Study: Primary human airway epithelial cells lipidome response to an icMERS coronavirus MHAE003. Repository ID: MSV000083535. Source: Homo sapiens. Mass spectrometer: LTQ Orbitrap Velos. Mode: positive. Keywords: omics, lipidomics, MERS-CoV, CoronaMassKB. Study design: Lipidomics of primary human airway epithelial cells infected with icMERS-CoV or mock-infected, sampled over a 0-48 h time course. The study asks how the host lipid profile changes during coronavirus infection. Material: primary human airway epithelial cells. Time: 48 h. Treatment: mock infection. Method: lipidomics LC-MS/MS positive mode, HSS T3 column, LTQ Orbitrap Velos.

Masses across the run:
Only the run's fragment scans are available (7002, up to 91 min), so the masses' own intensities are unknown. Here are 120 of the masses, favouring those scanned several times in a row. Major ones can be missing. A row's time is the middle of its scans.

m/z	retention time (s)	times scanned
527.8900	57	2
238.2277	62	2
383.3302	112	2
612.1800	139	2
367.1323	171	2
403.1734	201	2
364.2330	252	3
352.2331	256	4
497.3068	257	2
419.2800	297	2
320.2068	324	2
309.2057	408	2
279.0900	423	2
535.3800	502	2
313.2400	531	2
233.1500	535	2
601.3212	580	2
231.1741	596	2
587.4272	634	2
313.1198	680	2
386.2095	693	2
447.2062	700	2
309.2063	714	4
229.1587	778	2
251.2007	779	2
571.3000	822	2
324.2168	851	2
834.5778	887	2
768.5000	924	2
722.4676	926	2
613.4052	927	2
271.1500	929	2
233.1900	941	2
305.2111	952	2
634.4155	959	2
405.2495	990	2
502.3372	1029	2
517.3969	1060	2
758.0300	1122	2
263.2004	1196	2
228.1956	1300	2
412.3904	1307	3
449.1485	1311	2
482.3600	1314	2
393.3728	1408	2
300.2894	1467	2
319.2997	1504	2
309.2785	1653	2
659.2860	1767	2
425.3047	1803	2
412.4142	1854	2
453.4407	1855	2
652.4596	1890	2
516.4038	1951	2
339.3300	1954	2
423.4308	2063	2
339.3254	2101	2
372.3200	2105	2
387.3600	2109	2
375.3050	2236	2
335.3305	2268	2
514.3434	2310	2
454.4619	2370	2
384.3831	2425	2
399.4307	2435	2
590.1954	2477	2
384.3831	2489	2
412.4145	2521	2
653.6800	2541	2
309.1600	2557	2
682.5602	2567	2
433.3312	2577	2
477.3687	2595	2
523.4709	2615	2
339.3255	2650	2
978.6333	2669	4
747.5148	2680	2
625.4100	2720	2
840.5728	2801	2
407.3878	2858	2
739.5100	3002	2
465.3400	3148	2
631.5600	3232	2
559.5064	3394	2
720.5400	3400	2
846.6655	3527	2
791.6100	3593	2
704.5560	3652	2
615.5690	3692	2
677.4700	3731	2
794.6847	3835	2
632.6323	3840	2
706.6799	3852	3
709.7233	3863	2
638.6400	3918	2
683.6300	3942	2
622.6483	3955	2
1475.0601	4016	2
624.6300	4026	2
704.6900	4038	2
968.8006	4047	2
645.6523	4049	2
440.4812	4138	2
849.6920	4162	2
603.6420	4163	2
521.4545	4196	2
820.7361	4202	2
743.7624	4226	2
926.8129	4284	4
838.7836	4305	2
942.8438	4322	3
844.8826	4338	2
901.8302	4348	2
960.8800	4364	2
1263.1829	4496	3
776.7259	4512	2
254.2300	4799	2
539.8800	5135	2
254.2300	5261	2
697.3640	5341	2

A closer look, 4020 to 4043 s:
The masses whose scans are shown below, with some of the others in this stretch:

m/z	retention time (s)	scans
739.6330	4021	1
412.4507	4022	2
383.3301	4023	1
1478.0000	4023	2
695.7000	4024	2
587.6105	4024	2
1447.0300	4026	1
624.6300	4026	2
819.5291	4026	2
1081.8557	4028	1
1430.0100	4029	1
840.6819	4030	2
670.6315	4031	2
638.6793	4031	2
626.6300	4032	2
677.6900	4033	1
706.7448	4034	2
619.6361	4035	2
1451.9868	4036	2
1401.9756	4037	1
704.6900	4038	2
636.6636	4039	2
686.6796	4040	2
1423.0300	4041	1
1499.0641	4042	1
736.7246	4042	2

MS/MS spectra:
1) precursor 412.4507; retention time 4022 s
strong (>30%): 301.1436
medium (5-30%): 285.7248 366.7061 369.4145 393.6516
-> Tentative composition C27H58NO+.

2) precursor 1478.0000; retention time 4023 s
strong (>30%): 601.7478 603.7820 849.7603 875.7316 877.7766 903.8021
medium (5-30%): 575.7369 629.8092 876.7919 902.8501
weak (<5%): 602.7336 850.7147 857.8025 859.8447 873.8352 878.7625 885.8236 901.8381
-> Tentative composition C81H148NaO17P2+. This scan alone may not settle the call. Some main peaks are unassigned, so the spectrum may be mixed.

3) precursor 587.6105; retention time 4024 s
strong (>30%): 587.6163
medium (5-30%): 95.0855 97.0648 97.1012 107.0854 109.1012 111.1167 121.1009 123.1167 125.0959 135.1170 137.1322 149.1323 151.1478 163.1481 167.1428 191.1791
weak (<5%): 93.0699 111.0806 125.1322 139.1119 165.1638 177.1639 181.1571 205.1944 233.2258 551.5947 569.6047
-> Ranked ion formulas (unconfirmed): C41H79O+ 0.60. If C41H79O+: assigned product ions: 569.6047 C41H77+, 233.2258 C17H29+, 205.1944 C15H25+, 191.1791 C14H23+, 177.1639 C13H21+, 167.1428 C11H19O+, 165.1638 C12H21+, 163.1481 C12H19+, 151.1478 C11H19+, 149.1323 C11H17+, 139.1119 C9H15O+, 137.1322 C10H17+, 135.1170 C10H15+, 125.1322 C9H17+, 125.0959 C8H13O+, 123.1167 C9H15+, 121.1009 C9H13+, 111.1167 C8H15+, 111.0806 C7H11O+, 109.1012 C8H13+, 107.0854 C8H11+, 97.1012 C7H13+, 97.0648 C6H9O+, 95.0855 C7H11+, 93.0699 C7H9+. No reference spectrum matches.

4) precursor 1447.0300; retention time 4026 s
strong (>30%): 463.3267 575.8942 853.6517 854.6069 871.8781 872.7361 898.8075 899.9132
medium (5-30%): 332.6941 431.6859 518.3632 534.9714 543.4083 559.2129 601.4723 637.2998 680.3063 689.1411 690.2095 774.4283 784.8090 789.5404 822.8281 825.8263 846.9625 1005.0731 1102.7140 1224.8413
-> Tentative composition C79H150NO17P2+. This ion alone may not settle the call. Some main peaks are unassigned, so the spectrum may be mixed.

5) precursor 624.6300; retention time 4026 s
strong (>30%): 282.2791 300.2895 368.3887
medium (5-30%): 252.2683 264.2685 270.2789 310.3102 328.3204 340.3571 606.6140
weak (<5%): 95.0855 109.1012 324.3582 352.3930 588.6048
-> Likely the lipid Cer 40:0;O2 (C40H81NO3, [M+H]+).
Peaks:
  m/z 588.6048 C40H78NO+ loss of 2 H2O
  m/z 368.3887 C24H50NO+
  m/z 340.3571 C22H46NO+
  m/z 328.3204 C20H42NO2+
  m/z 310.3102 C20H40NO+
  m/z 300.2895 C18H38NO2+
  m/z 282.2791 C18H36NO+
  m/z 270.2789 C17H36NO+
  m/z 264.2685 C18H34N+
  m/z 252.2683 C17H34N+

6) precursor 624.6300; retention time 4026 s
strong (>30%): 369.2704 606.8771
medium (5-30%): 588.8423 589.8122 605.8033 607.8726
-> The ion is C40H82NO3+. This scan alone may not settle the call.

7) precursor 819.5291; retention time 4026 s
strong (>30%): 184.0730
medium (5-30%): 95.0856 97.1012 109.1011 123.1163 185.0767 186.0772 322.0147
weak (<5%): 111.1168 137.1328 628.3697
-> Fragments with one fitting formula: 123.1163 C9H15+, 109.1011 C8H13+, 97.1012 C7H13+, 95.0856 C7H11+. No formula scored well. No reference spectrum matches.

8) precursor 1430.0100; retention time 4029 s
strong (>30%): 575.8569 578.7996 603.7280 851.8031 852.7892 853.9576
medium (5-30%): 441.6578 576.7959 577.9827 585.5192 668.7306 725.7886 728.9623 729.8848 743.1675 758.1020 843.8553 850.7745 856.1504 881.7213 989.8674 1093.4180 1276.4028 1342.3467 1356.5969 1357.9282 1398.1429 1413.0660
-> Tentative composition C79H147O17P2+. This ion alone may not settle the call. Some main peaks are unassigned, so the spectrum may be mixed.

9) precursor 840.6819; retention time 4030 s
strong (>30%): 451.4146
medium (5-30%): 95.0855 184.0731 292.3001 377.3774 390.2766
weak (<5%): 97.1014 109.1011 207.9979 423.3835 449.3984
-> A weak lead: PE O-44:3, C49H94NO7P, [M+H]+.
Peaks:
  m/z 451.4146 C29H55O3+
  m/z 377.3774 C26H49O+
  m/z 292.3001 C20H38N+
  m/z 184.0731 C5H15NO4P+
  m/z 97.1014 C7H13+
  m/z 95.0855 C7H11+

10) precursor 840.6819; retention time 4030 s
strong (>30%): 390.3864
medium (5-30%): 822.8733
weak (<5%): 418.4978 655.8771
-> Likely the lipid PE 44:1 (C49H96NO8P, [M+H-H2O]+).

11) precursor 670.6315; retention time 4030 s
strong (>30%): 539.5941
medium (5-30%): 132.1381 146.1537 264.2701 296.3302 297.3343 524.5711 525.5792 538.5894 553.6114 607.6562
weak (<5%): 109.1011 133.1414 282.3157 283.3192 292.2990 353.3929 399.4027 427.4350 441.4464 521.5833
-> Precursor loses C5H8O4 to 538.5894. Fragments with one fitting formula: 146.1537 C8H20NO+, 132.1381 C7H18NO+. No formula scored well. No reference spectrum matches.

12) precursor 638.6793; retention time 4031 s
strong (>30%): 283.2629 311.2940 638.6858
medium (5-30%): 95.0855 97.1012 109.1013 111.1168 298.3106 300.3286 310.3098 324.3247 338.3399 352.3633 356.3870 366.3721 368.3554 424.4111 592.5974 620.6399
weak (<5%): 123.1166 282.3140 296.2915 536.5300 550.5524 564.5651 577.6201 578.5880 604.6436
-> Fragments with one fitting formula: 123.1166 C9H15+, 111.1168 C8H15+, 109.1013 C8H13+, 97.1012 C7H13+, 95.0855 C7H11+. Ranked ion formulas (unconfirmed): C42H88NO2+ 0.37. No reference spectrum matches.

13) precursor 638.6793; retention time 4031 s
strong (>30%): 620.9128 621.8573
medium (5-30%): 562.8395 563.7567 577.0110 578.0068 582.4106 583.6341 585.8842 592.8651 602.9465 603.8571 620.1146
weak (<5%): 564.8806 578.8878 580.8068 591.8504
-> Tentative composition C42H88NO2+. This scan alone may not settle the call.

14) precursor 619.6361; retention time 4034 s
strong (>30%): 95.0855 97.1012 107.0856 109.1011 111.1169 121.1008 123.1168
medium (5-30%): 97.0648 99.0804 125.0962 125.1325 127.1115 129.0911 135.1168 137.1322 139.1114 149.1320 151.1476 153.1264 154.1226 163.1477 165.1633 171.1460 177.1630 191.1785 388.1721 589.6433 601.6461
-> Likely formula C42H82O2 ([M+H]+, ion C42H83O2+).
Peaks:
  m/z 191.1785 C14H23+
  m/z 177.1630 C13H21+
  m/z 165.1633 C12H21+
  m/z 163.1477 C12H19+
  m/z 153.1264 C10H17O+
  m/z 151.1476 C11H19+
  m/z 149.1320 C11H17+
  m/z 139.1114 C9H15O+
  m/z 137.1322 C10H17+
  m/z 135.1168 C10H15+
  m/z 129.0911 C7H13O2+
  m/z 127.1115 C8H15O+
  m/z 125.1325 C9H17+
  m/z 125.0962 C8H13O+
  m/z 123.1168 C9H15+
  m/z 121.1008 C9H13+
  m/z 111.1169 C8H15+
  m/z 109.1011 C8H13+
  m/z 107.0856 C8H11+
  m/z 99.0804 C6H11O+
  m/z 97.1012 C7H13+
  m/z 97.0648 C6H9O+
  m/z 95.0855 C7H11+

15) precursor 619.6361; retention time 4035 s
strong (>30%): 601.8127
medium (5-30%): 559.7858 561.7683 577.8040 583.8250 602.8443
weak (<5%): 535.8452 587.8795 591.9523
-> The ion is C42H83O2+. This scan alone may not settle the call.

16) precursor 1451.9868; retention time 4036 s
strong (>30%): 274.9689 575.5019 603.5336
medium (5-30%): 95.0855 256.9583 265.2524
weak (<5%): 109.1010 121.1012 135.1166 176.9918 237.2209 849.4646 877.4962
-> Likely formula C79H146O17P2 ([M+Na]+, ion C79H146NaO17P2+). Class: Glycerophospholipids.
Peaks:
  m/z 274.9689 C3H10NaO9P2+
  m/z 265.2524 C18H33O+
  m/z 256.9583 C3H8NaO8P2+
  m/z 135.1166 C10H15+
  m/z 95.0855 C7H11+

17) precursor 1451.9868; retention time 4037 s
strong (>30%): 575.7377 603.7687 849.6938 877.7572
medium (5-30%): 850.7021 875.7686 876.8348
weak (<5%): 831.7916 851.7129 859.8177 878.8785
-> Tentative composition C79H146NaO17P2+. This scan alone may not settle the call. Some main peaks are unassigned, so the spectrum may be mixed.

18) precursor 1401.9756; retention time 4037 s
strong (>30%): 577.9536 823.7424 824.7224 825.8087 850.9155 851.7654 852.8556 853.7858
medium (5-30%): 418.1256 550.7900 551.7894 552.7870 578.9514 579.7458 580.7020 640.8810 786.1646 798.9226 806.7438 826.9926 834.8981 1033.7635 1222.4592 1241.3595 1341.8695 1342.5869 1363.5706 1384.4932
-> Tentative composition C77H143O17P2+. This ion alone may not settle the call. Some main peaks are unassigned, so the spectrum may be mixed.

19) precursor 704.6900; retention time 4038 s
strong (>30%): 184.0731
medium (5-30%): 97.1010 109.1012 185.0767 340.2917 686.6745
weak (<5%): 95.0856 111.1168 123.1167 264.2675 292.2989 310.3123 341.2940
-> Fragments with one fitting formula: 109.1012 C8H13+, 97.1010 C7H13+. No formula scored well. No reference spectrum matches.

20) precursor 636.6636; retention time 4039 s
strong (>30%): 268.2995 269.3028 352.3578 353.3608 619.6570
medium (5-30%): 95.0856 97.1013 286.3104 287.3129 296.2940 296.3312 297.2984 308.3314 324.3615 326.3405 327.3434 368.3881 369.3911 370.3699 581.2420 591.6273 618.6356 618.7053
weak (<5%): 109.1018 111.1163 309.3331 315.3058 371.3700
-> Likely formula C42H85NO2 ([M+H]+, ion C42H86NO2+).

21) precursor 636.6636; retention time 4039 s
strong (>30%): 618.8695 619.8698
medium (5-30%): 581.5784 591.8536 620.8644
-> The ion is C42H86NO2+. This scan alone may not settle the call.

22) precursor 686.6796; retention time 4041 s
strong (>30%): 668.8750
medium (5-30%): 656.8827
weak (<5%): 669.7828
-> Tentative composition C46H88NO2+. Some main peaks are unassigned, so the spectrum may be mixed.

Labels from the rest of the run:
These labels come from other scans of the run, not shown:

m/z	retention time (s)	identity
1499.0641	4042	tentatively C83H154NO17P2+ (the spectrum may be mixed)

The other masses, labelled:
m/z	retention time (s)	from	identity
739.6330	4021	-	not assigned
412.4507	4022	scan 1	tentatively C27H58NO+
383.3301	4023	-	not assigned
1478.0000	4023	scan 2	tentatively C81H148NaO17P2+ (the spectrum may be mixed)
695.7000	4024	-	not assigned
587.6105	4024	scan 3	not assigned
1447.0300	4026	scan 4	tentatively C79H150NO17P2+ (the spectrum may be mixed)
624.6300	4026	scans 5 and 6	likely Cer 40:0;O2, C40H81NO3 [M+H]+
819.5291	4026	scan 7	not assigned
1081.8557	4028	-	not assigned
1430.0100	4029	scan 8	tentatively C79H147O17P2+ (the spectrum may be mixed)
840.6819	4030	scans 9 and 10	likely PE 44:1, C49H96NO8P [M+H-H2O]+
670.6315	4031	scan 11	not assigned
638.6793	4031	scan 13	tentatively C42H88NO2+
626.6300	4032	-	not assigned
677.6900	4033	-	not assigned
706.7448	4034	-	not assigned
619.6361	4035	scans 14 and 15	probably C42H82O2 [M+H]+
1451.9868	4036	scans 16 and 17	probably C79H146O17P2 [M+Na]+
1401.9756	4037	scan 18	tentatively C77H143O17P2+ (the spectrum may be mixed)
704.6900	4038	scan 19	not assigned
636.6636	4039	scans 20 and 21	probably C42H85NO2 [M+H]+
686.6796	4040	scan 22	tentatively C46H88NO2+ (the spectrum may be mixed)
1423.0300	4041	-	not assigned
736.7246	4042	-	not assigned